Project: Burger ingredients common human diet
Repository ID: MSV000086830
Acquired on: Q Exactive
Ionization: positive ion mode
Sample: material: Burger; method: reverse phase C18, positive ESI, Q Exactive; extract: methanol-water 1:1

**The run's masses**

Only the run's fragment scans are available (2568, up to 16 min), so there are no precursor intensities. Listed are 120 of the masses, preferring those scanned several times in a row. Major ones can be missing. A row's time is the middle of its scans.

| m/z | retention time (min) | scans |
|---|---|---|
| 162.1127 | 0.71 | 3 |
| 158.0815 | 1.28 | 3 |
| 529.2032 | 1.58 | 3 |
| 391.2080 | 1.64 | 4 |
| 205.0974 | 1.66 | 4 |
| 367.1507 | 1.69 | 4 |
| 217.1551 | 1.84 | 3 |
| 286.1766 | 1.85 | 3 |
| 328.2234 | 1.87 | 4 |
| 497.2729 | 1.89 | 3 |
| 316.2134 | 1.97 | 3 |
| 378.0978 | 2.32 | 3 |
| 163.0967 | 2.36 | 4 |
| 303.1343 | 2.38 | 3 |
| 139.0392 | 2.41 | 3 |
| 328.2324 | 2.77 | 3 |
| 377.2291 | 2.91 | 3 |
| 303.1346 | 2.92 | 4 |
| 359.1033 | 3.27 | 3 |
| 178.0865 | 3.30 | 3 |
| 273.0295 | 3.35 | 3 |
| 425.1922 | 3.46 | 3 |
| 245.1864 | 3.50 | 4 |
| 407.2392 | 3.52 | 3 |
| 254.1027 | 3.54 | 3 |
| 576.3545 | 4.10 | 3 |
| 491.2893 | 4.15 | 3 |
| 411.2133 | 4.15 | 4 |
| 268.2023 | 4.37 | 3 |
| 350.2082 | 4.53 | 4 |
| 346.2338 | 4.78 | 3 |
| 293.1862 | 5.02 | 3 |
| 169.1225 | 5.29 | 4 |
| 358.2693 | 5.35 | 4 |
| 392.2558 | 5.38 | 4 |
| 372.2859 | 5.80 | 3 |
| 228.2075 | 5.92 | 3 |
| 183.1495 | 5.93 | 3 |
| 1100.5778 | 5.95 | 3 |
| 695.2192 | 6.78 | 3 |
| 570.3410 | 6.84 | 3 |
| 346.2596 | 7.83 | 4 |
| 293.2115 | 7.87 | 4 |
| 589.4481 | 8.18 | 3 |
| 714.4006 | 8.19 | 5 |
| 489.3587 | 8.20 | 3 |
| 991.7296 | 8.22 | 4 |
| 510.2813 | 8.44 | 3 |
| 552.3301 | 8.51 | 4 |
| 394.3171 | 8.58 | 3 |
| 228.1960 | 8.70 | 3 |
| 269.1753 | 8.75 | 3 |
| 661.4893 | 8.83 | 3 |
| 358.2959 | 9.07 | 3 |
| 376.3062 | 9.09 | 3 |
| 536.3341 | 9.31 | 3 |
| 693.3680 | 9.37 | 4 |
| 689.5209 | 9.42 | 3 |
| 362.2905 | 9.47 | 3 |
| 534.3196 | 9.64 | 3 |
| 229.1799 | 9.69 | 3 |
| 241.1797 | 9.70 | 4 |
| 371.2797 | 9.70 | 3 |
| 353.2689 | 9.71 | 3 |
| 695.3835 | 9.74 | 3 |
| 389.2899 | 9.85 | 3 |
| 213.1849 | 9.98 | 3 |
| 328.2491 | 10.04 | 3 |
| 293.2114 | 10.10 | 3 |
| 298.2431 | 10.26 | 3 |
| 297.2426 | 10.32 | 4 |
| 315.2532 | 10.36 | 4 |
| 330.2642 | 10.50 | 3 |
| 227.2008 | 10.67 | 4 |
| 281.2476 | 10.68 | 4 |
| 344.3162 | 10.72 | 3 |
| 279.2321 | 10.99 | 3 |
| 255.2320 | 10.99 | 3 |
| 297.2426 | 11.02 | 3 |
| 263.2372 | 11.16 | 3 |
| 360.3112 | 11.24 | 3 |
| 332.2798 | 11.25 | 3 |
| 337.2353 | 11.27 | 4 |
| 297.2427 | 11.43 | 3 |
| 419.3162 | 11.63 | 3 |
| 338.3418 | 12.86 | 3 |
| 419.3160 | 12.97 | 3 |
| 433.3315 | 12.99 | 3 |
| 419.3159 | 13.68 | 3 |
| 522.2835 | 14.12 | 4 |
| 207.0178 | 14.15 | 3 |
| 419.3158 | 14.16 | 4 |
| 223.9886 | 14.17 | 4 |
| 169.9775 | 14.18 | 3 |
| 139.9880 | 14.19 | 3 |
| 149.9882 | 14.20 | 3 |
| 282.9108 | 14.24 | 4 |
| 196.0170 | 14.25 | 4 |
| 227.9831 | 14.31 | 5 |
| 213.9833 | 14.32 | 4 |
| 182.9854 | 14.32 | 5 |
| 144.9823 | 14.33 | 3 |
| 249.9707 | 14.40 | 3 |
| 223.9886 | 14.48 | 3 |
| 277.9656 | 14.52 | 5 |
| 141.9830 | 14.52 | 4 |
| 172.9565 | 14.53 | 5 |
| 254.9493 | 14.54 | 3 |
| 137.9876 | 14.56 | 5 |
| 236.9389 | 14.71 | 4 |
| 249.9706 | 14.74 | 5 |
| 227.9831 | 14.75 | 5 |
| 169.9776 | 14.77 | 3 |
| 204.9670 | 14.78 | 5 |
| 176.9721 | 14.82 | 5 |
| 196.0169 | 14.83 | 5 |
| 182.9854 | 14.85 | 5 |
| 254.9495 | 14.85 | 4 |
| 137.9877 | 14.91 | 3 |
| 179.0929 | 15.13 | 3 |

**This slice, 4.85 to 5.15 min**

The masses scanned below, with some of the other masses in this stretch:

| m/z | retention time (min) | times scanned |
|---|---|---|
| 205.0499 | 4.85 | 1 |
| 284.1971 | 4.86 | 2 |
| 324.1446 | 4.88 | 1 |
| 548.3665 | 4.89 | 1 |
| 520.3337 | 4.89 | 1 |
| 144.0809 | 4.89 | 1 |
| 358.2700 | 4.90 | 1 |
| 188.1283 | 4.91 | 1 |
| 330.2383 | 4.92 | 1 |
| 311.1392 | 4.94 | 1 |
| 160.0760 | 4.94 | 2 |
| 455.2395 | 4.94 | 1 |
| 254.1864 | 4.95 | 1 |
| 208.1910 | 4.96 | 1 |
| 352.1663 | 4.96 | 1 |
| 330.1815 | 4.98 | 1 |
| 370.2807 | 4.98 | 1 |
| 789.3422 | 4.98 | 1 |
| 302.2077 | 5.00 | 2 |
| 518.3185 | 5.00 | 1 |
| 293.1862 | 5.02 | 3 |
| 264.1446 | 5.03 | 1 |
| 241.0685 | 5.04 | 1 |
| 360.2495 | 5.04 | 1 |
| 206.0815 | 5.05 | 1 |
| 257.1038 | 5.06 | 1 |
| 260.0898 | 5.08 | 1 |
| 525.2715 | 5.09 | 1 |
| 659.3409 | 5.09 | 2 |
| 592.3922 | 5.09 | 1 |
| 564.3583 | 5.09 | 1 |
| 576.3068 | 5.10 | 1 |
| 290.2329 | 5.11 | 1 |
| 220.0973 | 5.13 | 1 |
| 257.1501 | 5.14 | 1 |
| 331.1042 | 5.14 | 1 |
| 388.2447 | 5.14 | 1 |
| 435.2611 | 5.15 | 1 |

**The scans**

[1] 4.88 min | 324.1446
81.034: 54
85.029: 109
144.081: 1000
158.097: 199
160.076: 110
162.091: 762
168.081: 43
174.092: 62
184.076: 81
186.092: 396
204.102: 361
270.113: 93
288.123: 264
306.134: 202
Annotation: Ion C16H22NO6+, likely [M+H]+ of C16H21NO6; structure open.
Peaks:
  81.034 = C5H5O+
  85.029 = C4H5O2+
  144.081 = C10H10N+
  158.097 = C11H12N+
  160.076 = C10H10NO+
  162.091 = C10H12NO+
  168.081 = C12H10N+
  174.092 = C11H12NO+
  186.092 = C12H12NO+
  204.102 = C12H14NO2+
  270.113 = C16H16NO3+ loss of 3 H2O
  288.123 = C16H18NO4+ loss of 2 H2O
  306.134 = C16H20NO5+ loss of H2O
Possible structures for C16H21NO6 [M+H]+ (probability):
  OCCc1cn(C2OC(CO)C(O)C(O)C2O)c2ccccc12 (in silico) (12%)
  none of these (88%)

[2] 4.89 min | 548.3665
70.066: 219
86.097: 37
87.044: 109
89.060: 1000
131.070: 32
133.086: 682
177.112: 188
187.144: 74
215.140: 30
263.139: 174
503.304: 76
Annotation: Ion formula C24H54NO12+; adduct and structure open.
Peaks:
  87.044 = C4H7O2+
  89.060 = C4H9O2+
  133.086 = C6H13O3+
  177.112 = C8H17O4+

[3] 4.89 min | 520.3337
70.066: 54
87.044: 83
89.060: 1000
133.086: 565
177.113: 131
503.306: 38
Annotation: Ion formula C22H50NO12+; adduct and structure open.
Peaks:
  87.044 = C4H7O2+
  89.060 = C4H9O2+
  133.086 = C6H13O3+
  177.113 = C8H17O4+

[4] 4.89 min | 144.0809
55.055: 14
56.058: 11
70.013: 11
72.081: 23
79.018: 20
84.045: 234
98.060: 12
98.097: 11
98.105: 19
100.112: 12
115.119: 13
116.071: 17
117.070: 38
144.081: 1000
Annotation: Best ion formula, uncertain: C10H10N+. Possibly formed in the source.

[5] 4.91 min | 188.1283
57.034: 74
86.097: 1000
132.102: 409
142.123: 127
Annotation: Ion C9H18NO3+, likely [M+H]+ of C9H17NO3; structure open.
Peaks:
  57.034 = C3H5O+
  86.097 = C5H12N+
  132.102 = C6H14NO2+ loss of C3H4O
  142.123 = C8H16NO+ loss of CH2O2
Possible structures for C9H17NO3 [M+H]+ (probability):
  4-methyl-2-(propanoylamino)pentanoic acid, CCC(=O)NC(CC(C)C)C(=O)O (22%)
  none of these (78%)

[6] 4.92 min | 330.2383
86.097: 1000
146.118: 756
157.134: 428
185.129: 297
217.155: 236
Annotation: Ion C16H32N3O4+, likely [M+H]+ of C16H31N3O4; structure open.
Peaks:
  86.097 = C5H12N+
  146.118 = C7H16NO2+
  157.134 = C8H17N2O+
  185.129 = C9H17N2O2+
  217.155 = C10H21N2O3+

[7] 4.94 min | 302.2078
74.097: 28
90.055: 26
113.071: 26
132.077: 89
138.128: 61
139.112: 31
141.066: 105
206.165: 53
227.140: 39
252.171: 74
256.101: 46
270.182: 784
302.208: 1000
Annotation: Ion formula C14H28N3O4+; adduct and structure open. Another ion of the same compound would help confirm this.
Peaks:
  132.077 = C4H10N3O2+
  138.128 = C9H16N+
  141.066 = C6H9N2O2+
  206.165 = C12H20N3+
  227.140 = C11H19N2O3+ loss of C3H9NO
  252.171 = C13H22N3O2+
  270.182 = C13H24N3O3+ loss of CH4O
  302.208 = C14H28N3O4+ (precursor)

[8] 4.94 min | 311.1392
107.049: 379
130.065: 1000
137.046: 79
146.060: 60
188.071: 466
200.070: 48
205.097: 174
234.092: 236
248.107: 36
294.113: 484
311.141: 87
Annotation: Tentatively O=C(O)C(Cc1c[nH]c2ccccc12)NCc1ccc(O)cc1 or a related isomer (C18H18N2O3, [M+H]+).
Peaks:
  107.049 = C7H7O+
  130.065 = C9H8N+
  146.060 = C9H8NO+
  188.071 = C11H10NO2+
  200.070 = C12H10NO2+
  205.097 = C11H13N2O2+
  234.092 = C16H12NO+ loss of C2H7NO2
  294.113 = C18H16NO3+ loss of NH3
  311.141 = C18H19N2O3+ (precursor)
Possible structures for C18H18N2O3 [M+H]+ (probability):
  O=C(O)C(Cc1c[nH]c2ccccc12)NCc1ccc(O)cc1 (31%)
  none of these (69%)

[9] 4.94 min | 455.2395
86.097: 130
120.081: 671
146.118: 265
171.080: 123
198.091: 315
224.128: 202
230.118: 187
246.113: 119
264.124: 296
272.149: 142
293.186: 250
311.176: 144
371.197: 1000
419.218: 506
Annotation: Best ion formula, uncertain: C22H35N2O8+.
Peaks:
  86.097 = C5H12N+
  120.081 = C8H10N+
  146.118 = C7H16NO2+
  171.080 = C12H11O+
  198.091 = C13H12NO+
  224.128 = C12H18NO3+
  230.118 = C14H16NO2+
  246.113 = C14H16NO3+
  264.124 = C14H18NO4+
  272.149 = C13H22NO5+
  293.186 = C16H25N2O3+
  311.176 = C19H23N2O2+
  371.197 = C21H27N2O4+
  419.218 = C22H31N2O6+ loss of 2 H2O

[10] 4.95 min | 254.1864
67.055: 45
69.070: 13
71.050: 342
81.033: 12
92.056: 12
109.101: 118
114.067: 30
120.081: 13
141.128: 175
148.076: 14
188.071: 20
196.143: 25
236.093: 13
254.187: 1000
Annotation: Best ion formula, uncertain: C13H24N3O2+.
Peaks:
  67.055 = C5H7+
  71.050 = C4H7O+
  109.101 = C8H13+
  114.067 = C4H8N3O+
  141.128 = C9H17O+
  254.187 = C13H24N3O2+ (precursor)

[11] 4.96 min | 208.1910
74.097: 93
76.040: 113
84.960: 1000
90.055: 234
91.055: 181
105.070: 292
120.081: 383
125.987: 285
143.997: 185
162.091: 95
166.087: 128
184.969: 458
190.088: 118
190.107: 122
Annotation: Reads as inorganic or metal-containing ion. This scan alone may not settle the call.

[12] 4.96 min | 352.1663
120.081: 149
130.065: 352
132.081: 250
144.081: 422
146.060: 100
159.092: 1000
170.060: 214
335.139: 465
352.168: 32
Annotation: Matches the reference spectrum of Trp-Phe. Formula C20H21N3O3, ion [M+H]+, structure NC(Cc1c[nH]c2ccccc12)C(=O)NC(Cc1ccccc1)C(=O)O.
Peaks:
  120.081 = C8H10N+ phenylalanine immonium
  130.065 = C9H8N+ indolylmethyl (quinolinium)
  132.081 = C9H10N+ (*Cc1c[nH]c2ccccc12)
  144.081 = C10H10N+
  146.060 = C9H8NO+
  159.092 = C10H11N2+ tryptophan immonium
  170.060 = C11H8NO+
  335.139 = C20H19N2O3+ loss of NH3
  352.168 = C20H22N3O3+ (precursor)

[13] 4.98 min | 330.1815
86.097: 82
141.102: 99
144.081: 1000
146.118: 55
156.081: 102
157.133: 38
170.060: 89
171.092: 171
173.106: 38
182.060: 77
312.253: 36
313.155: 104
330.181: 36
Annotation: Ion C18H24N3O3+, likely [M+H]+ of C18H23N3O3; structure open.
Peaks:
  86.097 = C5H12N+
  141.102 = C7H13N2O+
  144.081 = C10H10N+
  146.118 = C7H16NO2+
  156.081 = C11H10N+
  170.060 = C11H8NO+
  171.092 = C11H11N2+
  182.060 = C12H8NO+
  313.155 = C18H21N2O3+ loss of NH3
  330.181 = C18H24N3O3+ (precursor)
Possible structures for C18H23N3O3 [M+H]+ (probability):
  CC(C)CC(NC(=O)C1Cc2c([nH]c3ccccc23)CN1)C(=O)O (in silico) (10%)
  CCC(C)C(NC(=O)C1Cc2c([nH]c3ccccc23)CN1)C(=O)O (in silico) (3%)
  none of these (87%)

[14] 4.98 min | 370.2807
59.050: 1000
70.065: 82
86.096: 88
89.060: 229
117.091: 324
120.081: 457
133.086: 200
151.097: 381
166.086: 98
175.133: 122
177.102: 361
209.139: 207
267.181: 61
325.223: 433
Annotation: Neutral losses: C2H7N to 325.223. Small ions: 151.097 C6H15O4+, 133.086 C6H13O3+, 120.081 C8H10N+, 117.091 C6H13O2+, 89.060 C4H9O2+, 86.096 C5H12N+, 70.065 C4H8N+, 59.050 C3H7O+.

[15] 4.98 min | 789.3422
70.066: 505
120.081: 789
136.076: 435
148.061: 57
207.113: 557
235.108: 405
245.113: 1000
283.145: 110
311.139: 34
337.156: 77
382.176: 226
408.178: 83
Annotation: Likely CC(N)C(=O)NC(Cc1ccc(O)cc1)C(=O)NC(Cc1ccccc1)C(=O)NC(Cc1ccc(O)cc1)C(=O)N1CCCC1C(=O)NC(CCC(=O)O)C(=O)O or a close isomer (C40H48N6O11, [M+H]+). Class: Polypeptides.
Peaks:
  70.066 = C4H8N+
  120.081 = C8H10N+
  136.076 = C8H10NO+
  148.061 = C5H10NO4+
  207.113 = C11H15N2O2+
  235.108 = C12H15N2O3+
  245.113 = C10H17N2O5+
  283.145 = C17H19N2O2+
  337.156 = C20H21N2O3+
  382.176 = C21H24N3O4+
  408.178 = C19H26N3O7+

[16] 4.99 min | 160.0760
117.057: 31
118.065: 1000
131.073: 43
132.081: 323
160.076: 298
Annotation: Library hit: Indole-3-acetaldehyde; C10H9NO; [M+H]+; O=CCc1c[nH]c2ccccc12.
Peaks:
  118.065 = C8H8N+ loss of C2H2O
  132.081 = C9H10N+ loss of CO
  160.076 = C10H10NO+ (precursor)

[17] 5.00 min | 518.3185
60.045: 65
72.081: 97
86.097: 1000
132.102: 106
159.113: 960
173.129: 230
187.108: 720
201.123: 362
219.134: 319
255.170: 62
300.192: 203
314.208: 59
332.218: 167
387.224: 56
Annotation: Ion C23H44N5O8+, likely [M+H]+ of C23H43N5O8; structure open.
Peaks:
  60.045 = C2H6NO+
  72.081 = C4H10N+
  86.097 = C5H12N+
  132.102 = C6H14NO2+
  159.113 = C7H15N2O2+
  173.129 = C8H17N2O2+
  187.108 = C8H15N2O3+
  201.123 = C9H17N2O3+
  219.134 = C9H19N2O4+
  255.170 = C13H23N2O3+
  300.192 = C14H26N3O4+
  314.208 = C15H28N3O4+
  332.218 = C15H30N3O5+
  387.224 = C17H31N4O6+

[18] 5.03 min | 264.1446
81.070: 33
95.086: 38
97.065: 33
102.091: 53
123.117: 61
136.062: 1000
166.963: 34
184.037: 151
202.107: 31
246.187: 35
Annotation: Best ion formula, uncertain: C11H22NO6+. This spectrum alone may not be enough to confirm it. Much of the strong signal is not assigned to this ion.

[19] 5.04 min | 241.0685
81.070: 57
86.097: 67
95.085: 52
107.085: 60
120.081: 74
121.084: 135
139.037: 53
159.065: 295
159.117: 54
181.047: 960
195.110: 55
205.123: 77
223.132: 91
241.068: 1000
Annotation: Ion formula C9H14NaO6+; adduct and structure open. This scan alone may not settle the call.
Peaks:
  81.070 = C6H9+
  95.085 = C7H11+
  139.037 = C5H8NaO3+
  159.065 = C7H11O4+ loss of C2H3NaO2
  181.047 = C7H10NaO4+ loss of C2H4O2
  241.068 = C9H14NaO6+ (precursor)
Possible structures for C9H14O6 [M+Na]+ (probability):
  triacetin, CC(=O)OCC(COC(C)=O)OC(C)=O (24%)
  none of these (76%)

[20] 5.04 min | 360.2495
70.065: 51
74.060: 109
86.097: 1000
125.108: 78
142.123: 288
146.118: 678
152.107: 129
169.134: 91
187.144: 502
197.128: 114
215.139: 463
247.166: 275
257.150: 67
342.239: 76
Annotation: Ion C17H34N3O5+, likely [M+H]+ of C17H33N3O5; structure open. Class: Polypeptides.
Peaks:
  70.065 = C4H8N+
  74.060 = C3H8NO+
  86.097 = C5H12N+
  125.108 = C7H13N2+
  142.123 = C8H16NO+
  146.118 = C7H16NO2+
  152.107 = C9H14NO+
  169.134 = C9H17N2O+
  187.144 = C9H19N2O2+
  197.128 = C10H17N2O2+
  215.139 = C10H19N2O3+
  247.166 = C11H23N2O4+
  257.150 = C12H21N2O4+
  342.239 = C17H32N3O4+ loss of H2O

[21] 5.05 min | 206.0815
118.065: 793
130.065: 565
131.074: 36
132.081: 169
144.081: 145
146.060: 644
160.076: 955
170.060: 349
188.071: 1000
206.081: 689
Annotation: [M+H]+, C11H11NO3, O=C(O)C(O)Cc1c[nH]c2ccccc12, Indolelactic acid [level 2].
Peaks:
  118.065 = C8H8N+ (*c1c[nH]c2ccccc12)
  130.065 = C9H8N+ indolylmethyl (quinolinium)
  132.081 = C9H10N+ (*Cc1c[nH]c2ccccc12)
  144.081 = C10H10N+ loss of CH2O3
  146.060 = C9H8NO+ loss of C2H4O2
  160.076 = C10H10NO+ loss of CH2O2
  170.060 = C11H8NO+ loss of 2 H2O
  188.071 = C11H10NO2+ loss of H2O
  206.081 = C11H12NO3+ (precursor)

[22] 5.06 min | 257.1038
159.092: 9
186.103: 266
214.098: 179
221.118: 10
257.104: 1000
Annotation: Likely Lumiflavin, Cc1cc2nc3c(O)nc(=O)nc-3n(C)c2cc1C (C13H12N4O2, [M+H]+).
Peaks:
  186.103 = C11H12N3+ loss of C2HNO2
  214.098 = C12H12N3O+ loss of HNCO
  257.104 = C13H13N4O2+ (precursor)
Possible structures for C13H12N4O2 [M+H]+ (probability):
  Lumiflavin, Cc1cc2nc3c(O)nc(=O)nc-3n(C)c2cc1C (81%)
  none of these (19%)

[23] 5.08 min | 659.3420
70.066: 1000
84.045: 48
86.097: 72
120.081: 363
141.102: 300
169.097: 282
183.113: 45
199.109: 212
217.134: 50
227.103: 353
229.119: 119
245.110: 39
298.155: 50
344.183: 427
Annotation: Ion formula C32H47N6O9+; adduct and structure open.
Peaks:
  70.066 = C4H8N+
  84.045 = C4H6NO+
  86.097 = C5H12N+
  120.081 = C8H10N+
  141.102 = C7H13N2O+
  169.097 = C8H13N2O2+
  183.113 = C9H15N2O2+
  199.109 = C9H15N2O3+
  217.134 = C13H17N2O+
  227.103 = C10H15N2O4+
  229.119 = C10H17N2O4+
  298.155 = C17H20N3O2+

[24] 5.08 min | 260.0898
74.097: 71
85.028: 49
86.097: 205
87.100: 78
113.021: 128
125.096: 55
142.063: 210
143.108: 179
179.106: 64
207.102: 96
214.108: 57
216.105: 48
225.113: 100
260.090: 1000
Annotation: Ion C12H15NNaO4+, likely [M+Na]+ of C12H15NO4; structure open. Class: Carboxylic acids and derivatives. Another ion of the same compound would help confirm this.
Peaks:
  74.097 = C4H12N+
  85.028 = C4H5O2+
  86.097 = C5H12N+
  113.021 = C3H6NaO3+
  125.096 = C8H13O+
  142.063 = C8H9NNa+
  179.106 = C11H15O2+ loss of CNNaO2
  207.102 = C12H15O3+ loss of NNaO
  260.090 = C12H15NNaO4+ (precursor)

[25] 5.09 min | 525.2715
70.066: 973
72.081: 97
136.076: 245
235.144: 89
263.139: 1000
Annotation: Ion formula C28H37N4O6+; adduct and structure open.
Peaks:
  70.066 = C4H8N+
  72.081 = C4H10N+
  136.076 = C8H10NO+
  235.144 = C13H19N2O2+
  263.139 = C14H19N2O3+

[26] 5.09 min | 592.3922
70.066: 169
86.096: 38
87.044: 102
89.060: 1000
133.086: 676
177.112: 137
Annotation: Ion C26H58NO13+, likely [M+NH4]+ of C26H54O13; structure open.
Peaks:
  87.044 = C4H7O2+
  89.060 = C4H9O2+
  133.086 = C6H13O3+
  177.112 = C8H17O4+
Possible structures for C26H54O13 [M+NH4]+ (probability):
  CCOCCOCCOCCOCCOCCOCCOCCOCCOCCOCCOCCOCCO (16%)
  OCCOCCOCCOCCOCCOCCCCOCCOCCOCCOCCOCCOCCO (9%)
  none of these (75%)

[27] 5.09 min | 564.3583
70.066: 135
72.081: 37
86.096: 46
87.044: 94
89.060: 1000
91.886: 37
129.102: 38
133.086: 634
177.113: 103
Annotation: C24H50O13, seen as [M+NH4]+; assigned to dodecaethylene glycol, OCCOCCOCCOCCOCCOCCOCCOCCOCCOCCOCCOCCO. Class: Organooxygen compounds.
Peaks:
  87.044 = C4H7O2+
  89.060 = C4H9O2+ (*CCOCCO)
  133.086 = C6H13O3+ (*CCOCCOCCO)
  177.113 = C8H17O4+ (*CCOCCOCCOCCO)
Possible structures for C24H50O13 [M+NH4]+ (probability):
  dodecaethylene glycol, OCCOCCOCCOCCOCCOCCOCCOCCOCCOCCOCCOCCO (94%)
  none of these (6%)

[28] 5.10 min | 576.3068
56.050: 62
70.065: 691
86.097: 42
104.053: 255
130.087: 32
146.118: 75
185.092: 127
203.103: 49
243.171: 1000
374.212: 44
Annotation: Small ions: 146.118 C7H16NO2+, 70.065 C4H8N+, 56.050 C3H6N+.

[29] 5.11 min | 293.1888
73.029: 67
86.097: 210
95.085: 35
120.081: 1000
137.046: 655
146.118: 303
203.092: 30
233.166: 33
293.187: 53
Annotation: Small ions: 146.118 C7H16NO2+, 86.097 C5H12N+, 73.029 C3H5O2+.

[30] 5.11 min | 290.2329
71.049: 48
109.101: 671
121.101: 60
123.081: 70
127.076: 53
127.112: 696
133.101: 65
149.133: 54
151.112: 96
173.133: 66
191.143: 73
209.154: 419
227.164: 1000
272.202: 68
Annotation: Best ion formula, uncertain: C15H32NO4+.
Peaks:
  71.049 = C4H7O+
  109.101 = C8H13+
  121.101 = C9H13+
  123.081 = C8H11O+
  127.076 = C7H11O2+
  127.112 = C8H15O+
  133.101 = C10H13+
  149.133 = C11H17+
  151.112 = C10H15O+
  173.133 = C13H17+
  191.143 = C13H19O+
  209.154 = C13H21O2+
  227.164 = C13H23O3+

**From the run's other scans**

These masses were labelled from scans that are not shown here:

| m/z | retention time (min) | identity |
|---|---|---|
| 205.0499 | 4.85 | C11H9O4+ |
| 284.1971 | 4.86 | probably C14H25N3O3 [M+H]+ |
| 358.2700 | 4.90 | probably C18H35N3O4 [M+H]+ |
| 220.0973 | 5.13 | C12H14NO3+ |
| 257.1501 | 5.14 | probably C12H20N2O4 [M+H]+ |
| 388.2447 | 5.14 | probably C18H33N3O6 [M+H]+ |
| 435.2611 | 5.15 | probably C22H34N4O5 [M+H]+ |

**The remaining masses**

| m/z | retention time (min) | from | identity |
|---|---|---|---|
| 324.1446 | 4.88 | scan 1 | probably C16H21NO6 [M+H]+ |
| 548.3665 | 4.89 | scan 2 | C24H54NO12+, in a PEG-type series, so probably a contaminant |
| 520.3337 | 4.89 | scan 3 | C22H50NO12+ |
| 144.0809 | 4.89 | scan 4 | tentatively C10H10N+ |
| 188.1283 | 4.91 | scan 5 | probably C9H17NO3 [M+H]+ |
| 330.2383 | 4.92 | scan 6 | probably C16H31N3O4 [M+H]+ |
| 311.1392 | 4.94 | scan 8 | tentatively O=C(O)C(Cc1c[nH]c2ccccc12)NCc1ccc(O)cc1 or an isomer, C18H18N2O3 [M+H]+ |
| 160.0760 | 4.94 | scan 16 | putatively Indole-3-acetaldehyde, C10H9NO [M+H]+ |
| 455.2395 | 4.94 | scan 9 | tentatively C22H35N2O8+ |
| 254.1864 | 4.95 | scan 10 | tentatively C13H24N3O2+ |
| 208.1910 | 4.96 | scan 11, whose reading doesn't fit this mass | unlabelled |
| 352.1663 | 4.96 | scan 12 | putatively Trp-Phe, C20H21N3O3 [M+H]+ |
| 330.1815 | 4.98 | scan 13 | probably C18H23N3O3 [M+H]+ |
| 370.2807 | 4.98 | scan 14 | unlabelled |
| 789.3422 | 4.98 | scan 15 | likely CC(N)C(=O)NC(Cc1ccc(O)cc1)C(=O)NC(Cc1ccccc1)C(=O)NC(Cc1ccc(O)cc1)C(=O)N1CCCC1C(=O)NC(CCC(=O)O)C(=O)O or an isomer, C40H48N6O11 [M+H]+ |
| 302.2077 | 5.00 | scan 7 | probably C14H28N3O4+ |
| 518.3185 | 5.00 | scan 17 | probably C23H43N5O8 [M+H]+ |
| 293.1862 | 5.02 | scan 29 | unlabelled |
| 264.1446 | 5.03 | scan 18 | tentatively C11H22NO6+ (the spectrum may be mixed) |
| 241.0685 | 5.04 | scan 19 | probably C9H14NaO6+ |
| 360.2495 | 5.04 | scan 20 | probably C17H33N3O5 [M+H]+ |
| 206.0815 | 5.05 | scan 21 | putatively Indolelactic acid, C11H11NO3 [M+H]+ |
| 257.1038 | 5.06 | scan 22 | likely Lumiflavin, C13H12N4O2 [M+H]+ |
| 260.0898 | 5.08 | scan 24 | probably C12H15NO4 [M+Na]+ |
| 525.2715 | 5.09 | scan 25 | C28H37N4O6+ |
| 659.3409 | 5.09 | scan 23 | C32H47N6O9+ |
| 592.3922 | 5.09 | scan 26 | probably C26H54O13 [M+NH4]+, in a PEG-type series, so probably a contaminant |
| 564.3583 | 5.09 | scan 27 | dodecaethylene glycol, C24H50O13 [M+NH4]+, usually a lab contaminant |
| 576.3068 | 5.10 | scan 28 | unlabelled |
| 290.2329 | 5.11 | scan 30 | tentatively C15H32NO4+ |
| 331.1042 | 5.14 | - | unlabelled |